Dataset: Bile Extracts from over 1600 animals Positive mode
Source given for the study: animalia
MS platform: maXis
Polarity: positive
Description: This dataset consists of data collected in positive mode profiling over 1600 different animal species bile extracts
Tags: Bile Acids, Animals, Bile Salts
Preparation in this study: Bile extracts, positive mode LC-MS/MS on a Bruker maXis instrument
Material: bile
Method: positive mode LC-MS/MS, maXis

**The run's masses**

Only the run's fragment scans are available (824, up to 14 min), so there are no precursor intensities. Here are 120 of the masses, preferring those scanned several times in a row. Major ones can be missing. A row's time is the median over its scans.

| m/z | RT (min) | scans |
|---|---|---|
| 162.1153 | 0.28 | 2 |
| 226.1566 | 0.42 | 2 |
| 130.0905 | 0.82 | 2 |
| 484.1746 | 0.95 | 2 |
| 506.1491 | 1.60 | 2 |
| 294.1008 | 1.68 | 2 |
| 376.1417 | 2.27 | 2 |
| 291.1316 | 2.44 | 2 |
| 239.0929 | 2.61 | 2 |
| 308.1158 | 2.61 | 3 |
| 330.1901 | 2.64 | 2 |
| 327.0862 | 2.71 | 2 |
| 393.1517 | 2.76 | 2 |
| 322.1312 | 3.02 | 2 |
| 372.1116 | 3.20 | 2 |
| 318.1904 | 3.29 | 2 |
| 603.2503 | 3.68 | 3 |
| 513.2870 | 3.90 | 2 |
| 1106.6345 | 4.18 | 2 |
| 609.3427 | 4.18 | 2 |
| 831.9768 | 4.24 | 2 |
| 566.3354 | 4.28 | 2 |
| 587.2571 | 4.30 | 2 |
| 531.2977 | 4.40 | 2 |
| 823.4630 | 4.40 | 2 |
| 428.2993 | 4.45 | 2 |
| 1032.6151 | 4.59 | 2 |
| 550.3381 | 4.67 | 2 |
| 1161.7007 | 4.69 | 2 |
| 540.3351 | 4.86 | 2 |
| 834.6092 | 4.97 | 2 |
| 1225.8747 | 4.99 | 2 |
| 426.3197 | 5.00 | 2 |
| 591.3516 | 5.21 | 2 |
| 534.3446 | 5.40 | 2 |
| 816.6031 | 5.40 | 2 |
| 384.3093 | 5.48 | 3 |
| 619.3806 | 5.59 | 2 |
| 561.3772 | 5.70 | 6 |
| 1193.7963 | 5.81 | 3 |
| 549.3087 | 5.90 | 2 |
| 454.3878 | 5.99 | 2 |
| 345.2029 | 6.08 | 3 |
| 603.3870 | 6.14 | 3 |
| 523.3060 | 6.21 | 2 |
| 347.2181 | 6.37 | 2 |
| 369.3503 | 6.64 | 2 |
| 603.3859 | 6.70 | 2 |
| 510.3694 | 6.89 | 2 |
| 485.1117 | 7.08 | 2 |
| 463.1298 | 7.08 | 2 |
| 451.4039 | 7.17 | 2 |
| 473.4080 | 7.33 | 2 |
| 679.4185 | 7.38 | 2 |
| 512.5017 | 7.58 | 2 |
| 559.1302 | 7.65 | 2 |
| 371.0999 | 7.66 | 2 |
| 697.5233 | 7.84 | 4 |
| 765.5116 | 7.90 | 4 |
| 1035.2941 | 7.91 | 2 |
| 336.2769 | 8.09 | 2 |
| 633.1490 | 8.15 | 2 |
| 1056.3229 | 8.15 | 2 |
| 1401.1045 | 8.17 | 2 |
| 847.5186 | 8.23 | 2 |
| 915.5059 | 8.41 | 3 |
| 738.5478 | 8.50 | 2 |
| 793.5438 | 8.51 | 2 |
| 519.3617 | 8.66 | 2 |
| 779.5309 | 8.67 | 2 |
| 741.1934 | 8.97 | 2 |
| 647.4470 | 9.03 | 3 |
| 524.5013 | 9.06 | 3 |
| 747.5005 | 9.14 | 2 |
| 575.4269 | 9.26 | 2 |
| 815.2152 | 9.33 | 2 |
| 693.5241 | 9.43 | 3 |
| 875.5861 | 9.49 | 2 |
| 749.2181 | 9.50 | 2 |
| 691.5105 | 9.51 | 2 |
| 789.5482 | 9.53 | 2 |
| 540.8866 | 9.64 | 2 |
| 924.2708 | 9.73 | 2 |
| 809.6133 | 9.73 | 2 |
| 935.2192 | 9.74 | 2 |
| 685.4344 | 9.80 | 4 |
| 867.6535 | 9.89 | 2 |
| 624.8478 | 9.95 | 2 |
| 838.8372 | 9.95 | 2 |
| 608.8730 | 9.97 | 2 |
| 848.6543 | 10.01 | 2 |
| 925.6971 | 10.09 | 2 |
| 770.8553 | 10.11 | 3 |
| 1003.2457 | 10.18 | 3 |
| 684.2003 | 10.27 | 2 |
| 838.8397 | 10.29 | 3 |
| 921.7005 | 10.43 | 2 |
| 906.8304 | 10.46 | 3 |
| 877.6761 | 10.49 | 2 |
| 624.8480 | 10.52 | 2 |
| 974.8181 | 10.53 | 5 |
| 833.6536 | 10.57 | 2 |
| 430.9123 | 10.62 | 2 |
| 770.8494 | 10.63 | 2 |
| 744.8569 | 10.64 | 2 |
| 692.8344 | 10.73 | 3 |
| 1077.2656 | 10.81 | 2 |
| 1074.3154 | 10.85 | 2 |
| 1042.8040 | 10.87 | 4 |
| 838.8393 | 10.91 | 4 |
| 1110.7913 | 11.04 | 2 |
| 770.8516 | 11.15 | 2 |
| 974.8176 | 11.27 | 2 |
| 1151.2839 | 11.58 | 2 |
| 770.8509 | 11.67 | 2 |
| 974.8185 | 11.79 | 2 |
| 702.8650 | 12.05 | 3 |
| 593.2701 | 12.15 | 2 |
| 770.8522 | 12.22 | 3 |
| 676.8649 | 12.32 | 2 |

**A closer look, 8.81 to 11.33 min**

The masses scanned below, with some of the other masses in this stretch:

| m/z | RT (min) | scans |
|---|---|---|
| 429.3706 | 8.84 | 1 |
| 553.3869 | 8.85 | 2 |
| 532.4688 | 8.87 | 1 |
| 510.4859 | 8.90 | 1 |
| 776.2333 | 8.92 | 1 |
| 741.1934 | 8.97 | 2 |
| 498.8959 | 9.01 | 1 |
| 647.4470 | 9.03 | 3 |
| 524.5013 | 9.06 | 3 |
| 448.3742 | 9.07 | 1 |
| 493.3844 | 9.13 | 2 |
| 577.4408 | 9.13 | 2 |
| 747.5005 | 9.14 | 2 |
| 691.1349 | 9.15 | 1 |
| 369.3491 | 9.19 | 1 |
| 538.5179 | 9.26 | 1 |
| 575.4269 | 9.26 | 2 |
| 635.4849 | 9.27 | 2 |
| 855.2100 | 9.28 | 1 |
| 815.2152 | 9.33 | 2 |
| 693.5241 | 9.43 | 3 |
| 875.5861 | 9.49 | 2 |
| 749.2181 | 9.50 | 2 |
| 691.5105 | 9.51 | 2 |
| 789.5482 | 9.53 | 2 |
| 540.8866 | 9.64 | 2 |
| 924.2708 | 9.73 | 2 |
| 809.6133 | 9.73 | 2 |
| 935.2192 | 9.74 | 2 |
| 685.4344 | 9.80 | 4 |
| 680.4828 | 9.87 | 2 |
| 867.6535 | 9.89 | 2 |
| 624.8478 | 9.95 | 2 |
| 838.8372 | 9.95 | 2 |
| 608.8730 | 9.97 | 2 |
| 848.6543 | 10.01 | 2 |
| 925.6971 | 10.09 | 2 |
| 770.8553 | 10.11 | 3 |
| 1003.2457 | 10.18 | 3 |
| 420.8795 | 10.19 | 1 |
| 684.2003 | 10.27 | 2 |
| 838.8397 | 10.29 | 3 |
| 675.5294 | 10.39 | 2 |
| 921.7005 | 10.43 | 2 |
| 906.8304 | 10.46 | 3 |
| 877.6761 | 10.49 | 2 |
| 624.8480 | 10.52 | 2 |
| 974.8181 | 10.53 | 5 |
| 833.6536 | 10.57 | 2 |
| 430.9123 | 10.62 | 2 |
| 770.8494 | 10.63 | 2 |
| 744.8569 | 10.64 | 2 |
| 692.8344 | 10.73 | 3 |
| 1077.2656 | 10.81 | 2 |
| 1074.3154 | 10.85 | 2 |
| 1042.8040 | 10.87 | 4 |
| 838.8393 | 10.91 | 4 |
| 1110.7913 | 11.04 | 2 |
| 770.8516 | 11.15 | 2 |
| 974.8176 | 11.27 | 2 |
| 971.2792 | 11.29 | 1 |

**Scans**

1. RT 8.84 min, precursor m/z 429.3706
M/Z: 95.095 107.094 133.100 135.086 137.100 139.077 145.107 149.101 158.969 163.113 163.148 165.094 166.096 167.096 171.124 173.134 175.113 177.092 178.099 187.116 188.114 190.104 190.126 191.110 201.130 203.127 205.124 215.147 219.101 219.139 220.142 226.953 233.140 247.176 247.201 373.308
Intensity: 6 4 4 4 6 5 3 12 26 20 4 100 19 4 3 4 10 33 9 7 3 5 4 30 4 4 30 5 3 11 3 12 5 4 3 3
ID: Ion formula C29H49O2+; adduct and structure open. This scan alone may not settle the call. Much of the strong signal is not assigned to this ion.

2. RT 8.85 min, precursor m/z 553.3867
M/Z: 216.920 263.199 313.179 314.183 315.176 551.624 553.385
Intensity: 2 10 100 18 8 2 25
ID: Tentative composition C30H58NaO5S+.
Possible structures for C30H58O5S [M+Na]+ (probability):
- Didodecyl 3,3'-sulphinylbispropionate, CCCCCCCCCCCCOC(=O)CC[S+]([O-])CCC(=O)OCCCCCCCCCCCC 35%
- not listed 65%
Peak assignments:
- 313.179 C15H30NaO3S+
- 553.385 C30H58NaO5S+ precursor

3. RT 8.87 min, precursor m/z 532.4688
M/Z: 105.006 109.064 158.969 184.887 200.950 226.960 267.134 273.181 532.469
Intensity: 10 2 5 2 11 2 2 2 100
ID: Tentative composition C34H62NO3+. This scan alone may not settle the call.

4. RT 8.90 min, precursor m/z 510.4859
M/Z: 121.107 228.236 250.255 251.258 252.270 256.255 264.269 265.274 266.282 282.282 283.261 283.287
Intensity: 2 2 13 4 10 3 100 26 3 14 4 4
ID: Cer 18:1;O2/14:0, C32H63NO3, [M+H]+; ceramide by its class-specific fragments.
Peak assignments:
- 250.255 C17H32N+
- 252.270 C17H34N+
- 264.269 C18H34N+

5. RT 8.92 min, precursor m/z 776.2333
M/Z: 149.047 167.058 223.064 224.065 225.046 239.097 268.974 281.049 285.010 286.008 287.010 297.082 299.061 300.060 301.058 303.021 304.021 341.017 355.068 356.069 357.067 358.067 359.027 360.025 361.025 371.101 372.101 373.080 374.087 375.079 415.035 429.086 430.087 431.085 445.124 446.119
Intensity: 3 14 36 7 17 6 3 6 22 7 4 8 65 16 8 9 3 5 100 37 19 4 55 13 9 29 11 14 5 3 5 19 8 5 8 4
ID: Likely siloxane background ion.

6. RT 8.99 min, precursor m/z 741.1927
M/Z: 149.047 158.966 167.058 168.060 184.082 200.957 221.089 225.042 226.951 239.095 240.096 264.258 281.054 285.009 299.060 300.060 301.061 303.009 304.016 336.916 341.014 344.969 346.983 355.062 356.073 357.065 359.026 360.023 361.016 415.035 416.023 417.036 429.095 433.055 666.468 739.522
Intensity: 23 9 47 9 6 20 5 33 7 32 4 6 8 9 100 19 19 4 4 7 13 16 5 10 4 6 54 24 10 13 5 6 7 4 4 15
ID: Likely siloxane background ion.

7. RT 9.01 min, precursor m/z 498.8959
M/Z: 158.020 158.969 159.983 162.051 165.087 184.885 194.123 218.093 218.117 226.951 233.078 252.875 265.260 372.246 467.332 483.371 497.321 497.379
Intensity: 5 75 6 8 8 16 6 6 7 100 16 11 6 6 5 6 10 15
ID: Likely inorganic or metal-containing ion. This scan alone may not settle the call.

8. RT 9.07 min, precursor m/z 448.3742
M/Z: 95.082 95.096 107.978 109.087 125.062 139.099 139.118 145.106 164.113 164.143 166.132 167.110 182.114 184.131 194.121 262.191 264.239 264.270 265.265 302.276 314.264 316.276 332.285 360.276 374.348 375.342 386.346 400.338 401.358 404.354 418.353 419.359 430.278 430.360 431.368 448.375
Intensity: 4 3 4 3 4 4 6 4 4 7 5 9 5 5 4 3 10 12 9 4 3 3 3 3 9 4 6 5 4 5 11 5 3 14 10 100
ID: Small ions: 164.143 C11H18N+. Candidate ion formulas, none certain: C23H50N3O5+ 0.16. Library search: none.

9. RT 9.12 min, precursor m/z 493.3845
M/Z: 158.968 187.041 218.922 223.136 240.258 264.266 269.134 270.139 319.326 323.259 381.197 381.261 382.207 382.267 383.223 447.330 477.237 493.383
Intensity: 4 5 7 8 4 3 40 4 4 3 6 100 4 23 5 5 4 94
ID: C28H54NaO5+; most likely C28H54O5 as [M+Na]+. No structure assigned.
Possible structures for C28H54O5 [M+Na]+ (probability):
- 2-ethylhexyl 6-[6-(2-ethylhexoxy)-6-oxohexoxy]hexanoate, CCCCC(CC)COC(=O)CCCCCOCCCCCC(=O)OCC(CC)CCCC 21%
- CCCCC(CC)COC(=O)CC(OCC(CC)CCCC)C(=O)OCC(CC)CCCC (in silico) 3%
- not listed 76%
Peak assignments:
- 381.261 C20H38NaO5+ loss of C8H16
- 493.383 C28H54NaO5+ precursor

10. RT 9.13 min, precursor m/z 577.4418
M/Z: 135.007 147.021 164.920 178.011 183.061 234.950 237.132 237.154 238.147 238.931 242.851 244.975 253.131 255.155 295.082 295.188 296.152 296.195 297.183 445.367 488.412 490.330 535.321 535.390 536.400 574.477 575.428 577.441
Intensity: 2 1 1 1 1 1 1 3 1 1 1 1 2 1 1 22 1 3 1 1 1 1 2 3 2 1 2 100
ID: Tentative composition C35H61O6+. This scan alone may not settle the call.
Peak assignments:
- 237.132 C10H21O6+
- 295.188 C17H27O4+
- 297.183 C20H25O2+
- 577.441 C35H61O6+ precursor

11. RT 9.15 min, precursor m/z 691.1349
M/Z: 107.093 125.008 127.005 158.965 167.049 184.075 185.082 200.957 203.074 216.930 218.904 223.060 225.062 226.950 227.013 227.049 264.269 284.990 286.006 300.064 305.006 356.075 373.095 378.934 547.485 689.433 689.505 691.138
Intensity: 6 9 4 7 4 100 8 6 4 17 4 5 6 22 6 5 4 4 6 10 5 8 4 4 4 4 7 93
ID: Likely inorganic or metal-containing ion. This scan alone may not settle the call.

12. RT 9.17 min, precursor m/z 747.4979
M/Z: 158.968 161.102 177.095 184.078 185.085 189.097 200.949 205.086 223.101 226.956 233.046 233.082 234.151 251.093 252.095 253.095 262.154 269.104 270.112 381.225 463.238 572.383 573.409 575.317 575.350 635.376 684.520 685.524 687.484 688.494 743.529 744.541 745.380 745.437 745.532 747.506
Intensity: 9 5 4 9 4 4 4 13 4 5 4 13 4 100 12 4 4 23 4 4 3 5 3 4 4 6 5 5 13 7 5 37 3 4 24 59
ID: Tentative composition C43H71O10+. This scan alone may not settle the call.
Peak assignments:
- 205.086 C12H13O3+
- 233.082 C13H13O4+
- 251.093 C13H15O5+
- 269.104 C13H17O6+
- 575.317 C32H47O9+ loss of C11H24O
- 635.376 C35H55O10+ loss of C8H16
- 687.484 C41H67O8+ loss of C2H4O2
- 747.506 C43H71O10+ precursor

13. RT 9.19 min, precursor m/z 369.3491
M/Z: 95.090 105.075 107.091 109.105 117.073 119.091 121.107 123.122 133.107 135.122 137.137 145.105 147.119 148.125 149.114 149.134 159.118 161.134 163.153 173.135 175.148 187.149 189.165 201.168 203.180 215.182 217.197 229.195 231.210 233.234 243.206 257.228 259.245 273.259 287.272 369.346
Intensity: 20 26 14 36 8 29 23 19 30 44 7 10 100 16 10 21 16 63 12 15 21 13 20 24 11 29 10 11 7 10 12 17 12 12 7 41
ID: Tentative composition C27H45+. Much of the strong signal is not assigned to this ion.

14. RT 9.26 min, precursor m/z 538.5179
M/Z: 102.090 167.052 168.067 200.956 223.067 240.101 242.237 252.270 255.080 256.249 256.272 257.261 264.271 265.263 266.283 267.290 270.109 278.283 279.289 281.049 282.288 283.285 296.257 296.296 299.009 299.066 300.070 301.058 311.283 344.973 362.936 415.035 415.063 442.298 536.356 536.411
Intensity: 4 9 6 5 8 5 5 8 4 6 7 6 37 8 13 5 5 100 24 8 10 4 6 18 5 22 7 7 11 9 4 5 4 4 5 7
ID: Probably Cer 34:1;O2, C34H67NO3, as [M+H]+.
Peak assignments:
- 102.090 C5H12NO+
- 252.270 C17H34N+
- 266.283 C18H36N+
- 278.283 C19H36N+
- 296.257 C18H34NO2+
- 296.296 C19H38NO+

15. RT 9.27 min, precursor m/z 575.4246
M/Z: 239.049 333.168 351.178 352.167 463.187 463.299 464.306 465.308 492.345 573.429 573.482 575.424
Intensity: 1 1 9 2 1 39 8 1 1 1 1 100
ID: C33H60NaO6+; most likely C33H60O6 as [M+Na]+. No structure assigned. This scan alone may not settle the call.
Possible structures for C33H60O6 [M+Na]+ (probability):
- tris(2-ethylhexyl) cyclohexane-1,2,4-tricarboxylate, CCCCC(CC)COC(=O)C1CCC(C(=O)OCC(CC)CCCC)C(C(=O)OCC(CC)CCCC)C1 22%
- tris(2-ethylhexyl) cyclohexane-1,3,5-tricarboxylate, CCCCC(CC)COC(=O)C1CC(C(=O)OCC(CC)CCCC)CC(C(=O)OCC(CC)CCCC)C1 7%
- tris(2-ethylhexyl) cyclohexane-1,2,3-tricarboxylate, CCCCC(CC)COC(=O)C1CCCC(C(=O)OCC(CC)CCCC)C1C(=O)OCC(CC)CCCC 3%
- not listed 68%
Peak assignments:
- 351.178 C17H28NaO6+
- 463.299 C25H44NaO6+ loss of C8H16
- 575.424 C33H60NaO6+ precursor

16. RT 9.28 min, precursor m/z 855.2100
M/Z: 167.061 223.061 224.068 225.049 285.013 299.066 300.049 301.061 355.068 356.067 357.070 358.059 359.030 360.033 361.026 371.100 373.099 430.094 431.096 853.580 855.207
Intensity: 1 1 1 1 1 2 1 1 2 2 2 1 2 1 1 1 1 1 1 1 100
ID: Tentative composition C42H40NaO18+. This scan alone may not settle the call.
Peak assignments:
- 223.061 C11H11O5+
- 299.066 C18H12NaO3+
- 371.100 C16H19O10+
- 855.207 C42H40NaO18+ precursor

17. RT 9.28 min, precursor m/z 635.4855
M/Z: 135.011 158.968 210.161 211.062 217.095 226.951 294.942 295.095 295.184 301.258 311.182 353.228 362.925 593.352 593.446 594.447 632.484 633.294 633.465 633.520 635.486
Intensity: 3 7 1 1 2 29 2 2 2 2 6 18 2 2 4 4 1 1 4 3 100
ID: Tentative composition C36H68NaO7+. This scan alone may not settle the call.

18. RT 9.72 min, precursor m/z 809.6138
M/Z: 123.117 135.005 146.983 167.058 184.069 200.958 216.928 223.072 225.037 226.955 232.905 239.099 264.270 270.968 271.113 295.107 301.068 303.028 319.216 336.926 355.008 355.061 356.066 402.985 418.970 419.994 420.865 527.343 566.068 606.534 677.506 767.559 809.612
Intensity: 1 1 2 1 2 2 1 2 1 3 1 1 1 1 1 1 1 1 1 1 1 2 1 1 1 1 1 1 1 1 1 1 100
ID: Tentative composition C47H87NO7P+. What was isolated is the M+1 isotope of that ion.

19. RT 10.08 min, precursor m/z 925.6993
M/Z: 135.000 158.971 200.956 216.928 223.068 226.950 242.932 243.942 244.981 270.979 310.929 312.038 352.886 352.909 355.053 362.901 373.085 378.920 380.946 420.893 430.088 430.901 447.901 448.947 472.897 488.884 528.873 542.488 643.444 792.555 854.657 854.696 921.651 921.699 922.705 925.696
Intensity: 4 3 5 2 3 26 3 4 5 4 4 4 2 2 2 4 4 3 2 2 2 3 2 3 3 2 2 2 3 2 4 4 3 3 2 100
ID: Tentatively the lipid PC 44:5;O (C52H94NO9P, [M+NH4]+). This scan alone may not settle the call.
Peak assignments:
- 244.981 C3H6N2O9P+
- 643.444 C34H64N2O7P+
- 854.657 C49H93NO8P+ loss of C3H5NO
- 854.696 C50H97NO7P+ loss of C2HNO2
- 925.696 C52H98N2O9P+ precursor

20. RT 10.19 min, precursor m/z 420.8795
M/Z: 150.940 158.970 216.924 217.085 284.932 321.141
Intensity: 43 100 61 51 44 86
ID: Likely inorganic or metal-containing ion. This scan alone may not settle the call.

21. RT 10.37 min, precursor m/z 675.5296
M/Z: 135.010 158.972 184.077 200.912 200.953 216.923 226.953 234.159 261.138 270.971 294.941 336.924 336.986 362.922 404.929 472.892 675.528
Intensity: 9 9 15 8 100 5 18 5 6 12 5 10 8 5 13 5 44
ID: Likely inorganic or metal-containing ion.

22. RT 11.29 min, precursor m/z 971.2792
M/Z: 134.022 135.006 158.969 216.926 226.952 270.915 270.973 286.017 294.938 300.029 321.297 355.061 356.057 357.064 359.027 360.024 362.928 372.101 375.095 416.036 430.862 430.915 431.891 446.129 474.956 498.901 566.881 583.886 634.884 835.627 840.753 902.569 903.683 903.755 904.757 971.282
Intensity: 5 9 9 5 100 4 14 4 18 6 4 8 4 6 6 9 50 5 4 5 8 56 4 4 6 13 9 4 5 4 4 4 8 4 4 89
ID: Likely siloxane background ion. This scan alone may not settle the call.

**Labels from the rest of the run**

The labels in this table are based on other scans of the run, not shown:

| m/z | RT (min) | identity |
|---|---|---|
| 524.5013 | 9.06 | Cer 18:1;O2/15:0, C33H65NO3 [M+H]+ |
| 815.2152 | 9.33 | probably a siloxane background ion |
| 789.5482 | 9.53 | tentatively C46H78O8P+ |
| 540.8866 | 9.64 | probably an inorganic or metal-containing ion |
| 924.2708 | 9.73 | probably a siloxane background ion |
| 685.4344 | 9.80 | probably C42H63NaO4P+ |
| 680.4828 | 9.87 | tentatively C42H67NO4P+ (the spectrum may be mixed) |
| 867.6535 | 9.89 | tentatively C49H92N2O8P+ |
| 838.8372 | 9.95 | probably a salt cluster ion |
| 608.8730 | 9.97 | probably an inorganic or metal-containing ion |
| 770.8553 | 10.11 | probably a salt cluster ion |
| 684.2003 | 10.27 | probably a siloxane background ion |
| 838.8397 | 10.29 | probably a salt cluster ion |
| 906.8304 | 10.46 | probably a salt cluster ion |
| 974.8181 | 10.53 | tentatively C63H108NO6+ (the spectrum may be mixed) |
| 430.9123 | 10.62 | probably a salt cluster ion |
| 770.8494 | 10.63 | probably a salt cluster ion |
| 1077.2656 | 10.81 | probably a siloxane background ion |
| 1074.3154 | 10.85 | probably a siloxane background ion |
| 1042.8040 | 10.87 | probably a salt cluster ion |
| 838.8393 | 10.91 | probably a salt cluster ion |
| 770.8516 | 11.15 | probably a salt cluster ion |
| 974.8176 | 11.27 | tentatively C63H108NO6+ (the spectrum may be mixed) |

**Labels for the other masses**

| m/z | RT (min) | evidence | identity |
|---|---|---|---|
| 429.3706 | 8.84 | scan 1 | probably C29H49O2+ (the spectrum may be mixed) |
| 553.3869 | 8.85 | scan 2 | tentatively C30H58NaO5S+ |
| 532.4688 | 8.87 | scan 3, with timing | tentatively C34H62NO3+, though it may just be [M+Na]+ of the molecule that gives 510.4859 (Cer 18:1;O2/14:0) |
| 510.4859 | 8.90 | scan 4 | Cer 18:1;O2/14:0, C32H63NO3 [M+H]+ |
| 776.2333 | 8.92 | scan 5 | probably a siloxane background ion |
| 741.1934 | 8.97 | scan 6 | probably a siloxane background ion |
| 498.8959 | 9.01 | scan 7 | probably an inorganic or metal-containing ion |
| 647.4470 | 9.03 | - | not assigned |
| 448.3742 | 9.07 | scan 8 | not assigned |
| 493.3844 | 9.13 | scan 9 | probably C28H54O5 [M+Na]+ |
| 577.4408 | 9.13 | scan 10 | tentatively C35H61O6+ |
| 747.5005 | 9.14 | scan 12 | tentatively C43H71O10+ |
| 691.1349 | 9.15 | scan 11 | probably an inorganic or metal-containing ion |
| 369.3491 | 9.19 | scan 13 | tentatively C27H45+ (the spectrum may be mixed) |
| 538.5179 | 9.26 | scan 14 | likely Cer 34:1;O2, C34H67NO3 [M+H]+ |
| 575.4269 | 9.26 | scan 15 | probably C33H60O6 [M+Na]+ |
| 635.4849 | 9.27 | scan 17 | tentatively C36H68NaO7+ |
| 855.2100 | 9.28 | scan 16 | tentatively C42H40NaO18+ |
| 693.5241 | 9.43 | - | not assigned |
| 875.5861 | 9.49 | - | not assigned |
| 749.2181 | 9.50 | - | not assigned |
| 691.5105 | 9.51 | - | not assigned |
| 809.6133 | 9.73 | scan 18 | perhaps an isotope peak of C47H87NO7P+ |
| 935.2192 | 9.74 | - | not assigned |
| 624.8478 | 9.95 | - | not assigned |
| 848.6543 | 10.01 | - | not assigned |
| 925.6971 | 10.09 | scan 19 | tentatively PC 44:5;O, C52H94NO9P [M+NH4]+ |
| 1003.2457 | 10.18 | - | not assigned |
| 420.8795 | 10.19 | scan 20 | probably an inorganic or metal-containing ion |
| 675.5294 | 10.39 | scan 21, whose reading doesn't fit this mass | not assigned |
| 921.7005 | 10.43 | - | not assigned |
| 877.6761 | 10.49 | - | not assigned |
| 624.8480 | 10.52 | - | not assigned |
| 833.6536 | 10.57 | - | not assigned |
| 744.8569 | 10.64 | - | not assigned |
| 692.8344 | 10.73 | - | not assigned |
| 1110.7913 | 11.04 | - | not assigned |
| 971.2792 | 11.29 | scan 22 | probably a siloxane background ion |